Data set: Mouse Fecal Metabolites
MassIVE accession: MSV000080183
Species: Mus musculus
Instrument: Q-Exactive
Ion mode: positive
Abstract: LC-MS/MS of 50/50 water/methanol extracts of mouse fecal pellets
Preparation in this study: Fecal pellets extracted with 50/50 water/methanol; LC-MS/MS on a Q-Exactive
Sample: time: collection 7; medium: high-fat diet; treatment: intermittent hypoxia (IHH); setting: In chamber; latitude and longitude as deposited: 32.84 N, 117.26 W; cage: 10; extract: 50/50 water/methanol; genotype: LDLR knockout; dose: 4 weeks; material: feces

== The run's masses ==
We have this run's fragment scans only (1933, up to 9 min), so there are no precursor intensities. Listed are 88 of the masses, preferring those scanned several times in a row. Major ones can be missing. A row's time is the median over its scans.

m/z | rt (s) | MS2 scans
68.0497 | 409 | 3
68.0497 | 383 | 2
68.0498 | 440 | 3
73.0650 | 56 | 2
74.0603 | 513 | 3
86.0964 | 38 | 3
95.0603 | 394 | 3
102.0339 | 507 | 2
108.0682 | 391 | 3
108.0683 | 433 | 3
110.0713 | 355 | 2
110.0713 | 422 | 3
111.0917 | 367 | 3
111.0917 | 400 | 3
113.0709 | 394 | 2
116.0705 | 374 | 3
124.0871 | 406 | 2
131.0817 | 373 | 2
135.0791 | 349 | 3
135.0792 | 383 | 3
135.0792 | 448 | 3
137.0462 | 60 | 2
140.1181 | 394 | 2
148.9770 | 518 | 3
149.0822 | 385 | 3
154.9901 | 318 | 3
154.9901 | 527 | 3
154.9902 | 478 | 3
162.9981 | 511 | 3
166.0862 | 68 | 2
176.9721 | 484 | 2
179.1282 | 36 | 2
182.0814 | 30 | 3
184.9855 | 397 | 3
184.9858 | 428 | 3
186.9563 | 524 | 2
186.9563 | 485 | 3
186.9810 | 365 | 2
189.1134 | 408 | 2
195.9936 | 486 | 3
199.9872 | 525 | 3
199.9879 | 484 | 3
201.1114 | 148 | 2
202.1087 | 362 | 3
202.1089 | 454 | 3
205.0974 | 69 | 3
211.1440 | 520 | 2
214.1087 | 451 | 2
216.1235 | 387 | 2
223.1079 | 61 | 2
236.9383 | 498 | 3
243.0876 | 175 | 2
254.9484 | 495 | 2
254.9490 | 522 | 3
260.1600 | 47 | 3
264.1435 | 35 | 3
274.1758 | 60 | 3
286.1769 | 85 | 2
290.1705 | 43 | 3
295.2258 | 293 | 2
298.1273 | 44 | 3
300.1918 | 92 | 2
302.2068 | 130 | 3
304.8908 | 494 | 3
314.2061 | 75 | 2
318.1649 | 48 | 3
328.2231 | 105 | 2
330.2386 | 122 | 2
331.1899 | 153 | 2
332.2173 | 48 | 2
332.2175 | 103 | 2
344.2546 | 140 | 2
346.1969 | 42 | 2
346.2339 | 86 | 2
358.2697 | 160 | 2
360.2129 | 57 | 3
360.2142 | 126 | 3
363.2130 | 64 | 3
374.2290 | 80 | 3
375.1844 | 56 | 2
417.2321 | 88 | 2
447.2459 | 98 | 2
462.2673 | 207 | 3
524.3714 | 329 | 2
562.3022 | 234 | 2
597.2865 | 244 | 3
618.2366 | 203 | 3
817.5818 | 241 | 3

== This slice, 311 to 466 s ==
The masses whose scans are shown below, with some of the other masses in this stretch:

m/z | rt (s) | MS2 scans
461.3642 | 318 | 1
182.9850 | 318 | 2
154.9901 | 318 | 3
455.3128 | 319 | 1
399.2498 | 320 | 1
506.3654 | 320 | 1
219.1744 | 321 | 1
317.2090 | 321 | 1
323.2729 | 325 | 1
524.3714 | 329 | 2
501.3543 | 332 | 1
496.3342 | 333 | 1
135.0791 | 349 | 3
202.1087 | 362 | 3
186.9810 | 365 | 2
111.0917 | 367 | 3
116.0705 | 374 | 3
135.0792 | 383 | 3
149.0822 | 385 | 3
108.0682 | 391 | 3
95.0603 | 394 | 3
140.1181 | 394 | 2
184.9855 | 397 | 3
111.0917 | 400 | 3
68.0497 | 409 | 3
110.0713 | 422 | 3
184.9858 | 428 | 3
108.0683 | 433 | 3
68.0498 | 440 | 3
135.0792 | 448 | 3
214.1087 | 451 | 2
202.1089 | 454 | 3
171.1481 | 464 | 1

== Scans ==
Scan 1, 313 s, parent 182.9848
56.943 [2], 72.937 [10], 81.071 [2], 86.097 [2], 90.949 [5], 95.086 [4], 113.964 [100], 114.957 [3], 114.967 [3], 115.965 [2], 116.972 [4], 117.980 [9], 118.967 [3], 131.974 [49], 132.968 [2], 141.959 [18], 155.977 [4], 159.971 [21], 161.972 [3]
Likely inorganic or metal-containing ion. Estimated probability 0.80.

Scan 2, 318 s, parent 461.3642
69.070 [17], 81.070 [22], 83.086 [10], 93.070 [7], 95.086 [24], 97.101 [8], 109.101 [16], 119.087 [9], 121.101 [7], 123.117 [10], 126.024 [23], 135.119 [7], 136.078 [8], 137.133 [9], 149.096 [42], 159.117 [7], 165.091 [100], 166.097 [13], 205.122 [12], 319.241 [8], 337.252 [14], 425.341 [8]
C29H49O4+; most likely C29H48O4 as [M+H]+. No structure assigned. Estimated probability 0.87. Likely class: Prenol lipids.
Chance of each structure for C29H48O4 [M+H]+: 0.25 13'-carboxy-alpha-tocopherol, Cc1c(C)c2c(c(C)c1O)CCC(C)(CCCC(C)CCCC(C)CCCC(C)C(=O)O)O2; 0.04 CC(=CCCC(C)(O)CCc1c(C)c(O)c(C)c(C)c1O)CCC=C(C)CCCC(C)(C)O; 0.71 not listed
Assigned peaks: 69.070 = C5H9+; 81.070 = C6H9+; 83.086 = C6H11+; 93.070 = C7H9+; 95.086 = C7H11+; 97.101 = C7H13+; 109.101 = C8H13+; 121.101 = C9H13+; 123.117 = C9H15+; 137.133 = C10H17+; 149.096 = C10H13O+; 159.117 = C12H15+; 165.091 = C10H13O2+; 205.122 = C13H17O2+; 425.341 = C29H45O2+ (loss of 2 H2O)

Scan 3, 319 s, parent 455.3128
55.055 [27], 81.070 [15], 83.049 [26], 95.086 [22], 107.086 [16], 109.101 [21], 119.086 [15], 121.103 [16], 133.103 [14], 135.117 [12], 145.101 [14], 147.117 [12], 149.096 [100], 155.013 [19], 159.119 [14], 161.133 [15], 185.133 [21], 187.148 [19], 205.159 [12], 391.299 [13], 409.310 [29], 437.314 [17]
Losses from the precursor: CH2O2 to 409.310, CH2O2 + H2O to 391.299. Fragments with one fitting formula: 161.133 C12H17+, 147.117 C11H15+, 145.101 C11H13+, 135.117 C10H15+, 121.103 C9H13+, 119.086 C9H11+, 109.101 C8H13+, 107.086 C8H11+, 95.086 C7H11+, 81.070 C6H9+, 55.055 C4H7+. No formula scored well. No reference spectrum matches.

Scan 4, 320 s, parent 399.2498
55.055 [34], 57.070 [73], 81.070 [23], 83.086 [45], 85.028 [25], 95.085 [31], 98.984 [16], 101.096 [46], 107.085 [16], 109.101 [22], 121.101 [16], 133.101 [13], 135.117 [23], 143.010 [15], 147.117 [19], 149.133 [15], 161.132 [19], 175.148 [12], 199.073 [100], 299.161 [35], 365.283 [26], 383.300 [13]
Tentatively Tri(butoxyethyl)phosphate, CCCCOCCOP(=O)(OCCOCCCC)OCCOCCCC (C18H39O7P, [M+H]+). Estimated probability 0.66.
Chance of each structure for C18H39O7P [M+H]+: 0.66 Tri(butoxyethyl)phosphate, CCCCOCCOP(=O)(OCCOCCCC)OCCOCCCC; 0.03 tris[2-(2-methylpropoxy)ethyl] phosphate, CC(C)COCCOP(=O)(OCCOCC(C)C)OCCOCC(C)C; 0.03 tris(2-butan-2-yloxyethyl) phosphate, CCC(C)OCCOP(=O)(OCCOC(C)CC)OCCOC(C)CC; 0.28 not listed
Assigned peaks: 55.055 = C4H7+; 57.070 = C4H9+; 81.070 = C6H9+; 83.086 = C6H11+; 85.028 = C4H5O2+; 95.085 = C7H11+; 98.984 = H4O4P+; 101.096 = C6H13O+; 107.085 = C8H11+; 109.101 = C8H13+; 121.101 = C9H13+; 133.101 = C10H13+; 135.117 = C10H15+; 143.010 = C2H8O5P+; 147.117 = C11H15+; 149.133 = C11H17+; 161.132 = C12H17+; 175.148 = C13H19+; 199.073 = C6H16O5P+; 299.161 = C12H28O6P+

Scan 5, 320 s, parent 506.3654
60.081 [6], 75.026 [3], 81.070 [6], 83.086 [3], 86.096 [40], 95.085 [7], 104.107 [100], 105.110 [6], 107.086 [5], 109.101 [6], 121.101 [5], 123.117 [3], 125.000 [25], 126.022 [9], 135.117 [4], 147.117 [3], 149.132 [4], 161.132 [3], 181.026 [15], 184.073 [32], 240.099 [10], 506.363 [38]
Probably LPC O-18:2, C26H52NO6P, as [M+H]+. Estimated probability 0.76.
Assigned peaks: 60.081 = C3H10N+; 81.070 = C6H9+; 86.096 = C5H12N+; 95.085 = C7H11+; 104.107 = C5H14NO+; 107.086 = C8H11+; 109.101 = C8H13+; 121.101 = C9H13+; 125.000 = C2H6O4P+; 135.117 = C10H15+; 181.026 = C5H10O5P+; 184.073 = C5H15NO4P+; 240.099 = C8H19NO5P+; 506.363 = C26H53NO6P+ precursor

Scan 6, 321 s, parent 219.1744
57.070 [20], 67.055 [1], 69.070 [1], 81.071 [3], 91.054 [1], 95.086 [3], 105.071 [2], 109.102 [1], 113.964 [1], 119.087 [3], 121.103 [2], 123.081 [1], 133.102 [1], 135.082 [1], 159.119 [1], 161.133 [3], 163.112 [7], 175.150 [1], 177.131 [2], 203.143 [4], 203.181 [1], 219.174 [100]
C15H23O+; most likely C15H22O as [M+H]+. No structure assigned. Estimated probability 0.81.
Chance of each structure for C15H22O [M+H]+: 0.20 3,5-Di-tert-butylbenzaldehyde, CC(C)(C)c1cc(C=O)cc(C(C)(C)C)c1; 0.80 not listed
Assigned peaks: 57.070 = C4H9+; 67.055 = C5H7+; 69.070 = C5H9+; 81.071 = C6H9+; 91.054 = C7H7+; 95.086 = C7H11+; 105.071 = C8H9+; 109.102 = C8H13+; 119.087 = C9H11+; 123.081 = C8H11O+ (loss of C7H12); 161.133 = C12H17+ (loss of C3H6O); 163.112 = C11H15O+ (loss of C4H8); 203.143 = C14H19O+ (loss of CH4); 219.174 = C15H23O+ precursor

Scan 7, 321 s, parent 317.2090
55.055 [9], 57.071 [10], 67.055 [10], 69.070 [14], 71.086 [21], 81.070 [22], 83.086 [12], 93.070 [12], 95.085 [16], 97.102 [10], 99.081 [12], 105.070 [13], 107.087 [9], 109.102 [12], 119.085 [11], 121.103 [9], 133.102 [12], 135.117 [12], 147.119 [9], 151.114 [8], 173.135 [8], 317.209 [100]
C18H30NaO3+; most likely C18H30O3 as [M+Na]+. No structure assigned. Estimated probability 0.82.
Assigned peaks: 55.055 = C4H7+; 57.071 = C4H9+; 67.055 = C5H7+; 69.070 = C5H9+; 71.086 = C5H11+; 81.070 = C6H9+; 83.086 = C6H11+; 93.070 = C7H9+; 95.085 = C7H11+; 97.102 = C7H13+; 99.081 = C6H11O+; 105.070 = C8H9+; 107.087 = C8H11+; 109.102 = C8H13+; 119.085 = C9H11+; 133.102 = C10H13+; 135.117 = C10H15+; 317.209 = C18H30NaO3+ precursor

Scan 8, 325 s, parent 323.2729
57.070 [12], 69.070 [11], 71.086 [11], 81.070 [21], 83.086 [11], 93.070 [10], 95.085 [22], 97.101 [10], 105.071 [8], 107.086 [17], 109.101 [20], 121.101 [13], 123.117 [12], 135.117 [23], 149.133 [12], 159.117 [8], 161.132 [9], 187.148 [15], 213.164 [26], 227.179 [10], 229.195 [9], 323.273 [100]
Ion formula C24H35+; adduct and structure open. Estimated probability 0.92.
Assigned peaks: 57.070 = C4H9+; 69.070 = C5H9+; 71.086 = C5H11+; 81.070 = C6H9+; 83.086 = C6H11+; 93.070 = C7H9+; 95.085 = C7H11+; 97.101 = C7H13+; 105.071 = C8H9+; 107.086 = C8H11+; 109.101 = C8H13+; 121.101 = C9H13+; 123.117 = C9H15+; 135.117 = C10H15+; 149.133 = C11H17+; 159.117 = C12H15+; 161.132 = C12H17+; 187.148 = C14H19+; 213.164 = C16H21+; 227.179 = C17H23+ (loss of C7H12); 229.195 = C17H25+ (loss of C7H10); 323.273 = C24H35+ precursor

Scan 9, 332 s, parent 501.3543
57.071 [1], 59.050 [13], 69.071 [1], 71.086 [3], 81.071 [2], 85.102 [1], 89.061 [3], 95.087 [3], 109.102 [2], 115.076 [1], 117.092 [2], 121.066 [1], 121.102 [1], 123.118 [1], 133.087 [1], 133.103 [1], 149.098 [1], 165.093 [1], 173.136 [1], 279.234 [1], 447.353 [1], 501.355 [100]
C29H50NaO5+; most likely C29H50O5 as [M+Na]+. No structure assigned. Estimated probability 0.91. Likely class: Prenol lipids. This ion alone may not settle the call.
Assigned peaks: 57.071 = C4H9+; 59.050 = C3H7O+; 69.071 = C5H9+; 71.086 = C5H11+; 81.071 = C6H9+; 85.102 = C6H13+; 95.087 = C7H11+; 109.102 = C8H13+; 115.076 = C6H11O2+; 117.092 = C6H13O2+; 121.066 = C8H9O+; 121.102 = C9H13+; 123.118 = C9H15+; 279.234 = C18H31O2+; 501.355 = C29H50NaO5+ precursor

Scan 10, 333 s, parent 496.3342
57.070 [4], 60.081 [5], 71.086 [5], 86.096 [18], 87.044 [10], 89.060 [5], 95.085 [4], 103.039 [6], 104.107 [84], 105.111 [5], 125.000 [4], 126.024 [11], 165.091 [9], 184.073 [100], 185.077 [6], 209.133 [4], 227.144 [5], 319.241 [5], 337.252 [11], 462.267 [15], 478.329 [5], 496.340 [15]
Ion formula C24H51NO7P+; adduct and structure open. Estimated probability 1.00. Likely class: Glycerophospholipids.
Assigned peaks: 60.081 = C3H10N+; 71.086 = C5H11+; 86.096 = C5H12N+; 87.044 = C4H7O2+; 103.039 = C4H7O3+; 104.107 = C5H14NO+; 165.091 = C10H13O2+; 184.073 = C5H15NO4P+; 227.144 = C16H19O+; 319.241 = C17H36O3P+; 337.252 = C17H38O4P+; 478.329 = C24H49NO6P+ (loss of H2O); 496.340 = C24H51NO7P+ precursor

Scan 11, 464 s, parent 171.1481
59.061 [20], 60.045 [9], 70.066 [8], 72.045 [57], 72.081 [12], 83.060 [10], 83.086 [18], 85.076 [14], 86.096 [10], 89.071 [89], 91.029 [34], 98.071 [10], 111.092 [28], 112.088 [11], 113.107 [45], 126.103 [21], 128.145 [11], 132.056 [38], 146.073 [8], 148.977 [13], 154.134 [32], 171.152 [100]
Fragments with one fitting formula: 113.107 C6H13N2+, 111.092 C6H11N2+, 89.071 C3H9N2O+, 86.096 C5H12N+, 85.076 C4H9N2+, 83.086 C6H11+, 83.060 C4H7N2+, 72.081 C4H10N+, 72.045 C3H6NO+, 60.045 C2H6NO+, 59.061 C2H7N2+. Tentative formulas, best first: C9H19N2O+, score 0.36. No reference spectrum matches.

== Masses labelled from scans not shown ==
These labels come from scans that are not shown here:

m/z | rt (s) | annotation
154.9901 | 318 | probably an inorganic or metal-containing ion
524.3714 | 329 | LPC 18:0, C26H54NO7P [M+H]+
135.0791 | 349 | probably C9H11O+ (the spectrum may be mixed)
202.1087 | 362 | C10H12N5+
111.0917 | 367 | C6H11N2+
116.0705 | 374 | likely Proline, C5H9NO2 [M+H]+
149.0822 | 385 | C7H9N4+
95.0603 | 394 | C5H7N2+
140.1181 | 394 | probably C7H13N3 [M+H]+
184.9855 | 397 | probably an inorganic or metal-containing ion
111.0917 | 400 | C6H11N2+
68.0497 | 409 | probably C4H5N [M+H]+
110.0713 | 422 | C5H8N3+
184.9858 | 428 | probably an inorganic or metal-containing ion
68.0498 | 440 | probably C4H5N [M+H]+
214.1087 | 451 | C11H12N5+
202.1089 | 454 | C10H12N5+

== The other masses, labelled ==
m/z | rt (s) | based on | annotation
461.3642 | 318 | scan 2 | probably C29H48O4 [M+H]+
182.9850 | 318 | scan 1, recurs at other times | probably an inorganic or metal-containing ion (perhaps background, or a peak's tail)
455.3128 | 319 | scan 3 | not assigned
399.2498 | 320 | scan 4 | tentatively Tri(butoxyethyl)phosphate, C18H39O7P [M+H]+, usually a lab contaminant
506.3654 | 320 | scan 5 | likely LPC O-18:2, C26H52NO6P [M+H]+
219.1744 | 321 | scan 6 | probably C15H22O [M+H]+
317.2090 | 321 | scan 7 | probably C18H30O3 [M+Na]+
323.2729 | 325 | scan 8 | C24H35+
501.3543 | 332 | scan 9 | probably C29H50O5 [M+Na]+
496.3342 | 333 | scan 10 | C24H51NO7P+
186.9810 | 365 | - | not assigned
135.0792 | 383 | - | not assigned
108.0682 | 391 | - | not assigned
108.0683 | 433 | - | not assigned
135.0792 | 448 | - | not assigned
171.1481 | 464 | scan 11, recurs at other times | not assigned (perhaps background, or a peak's tail)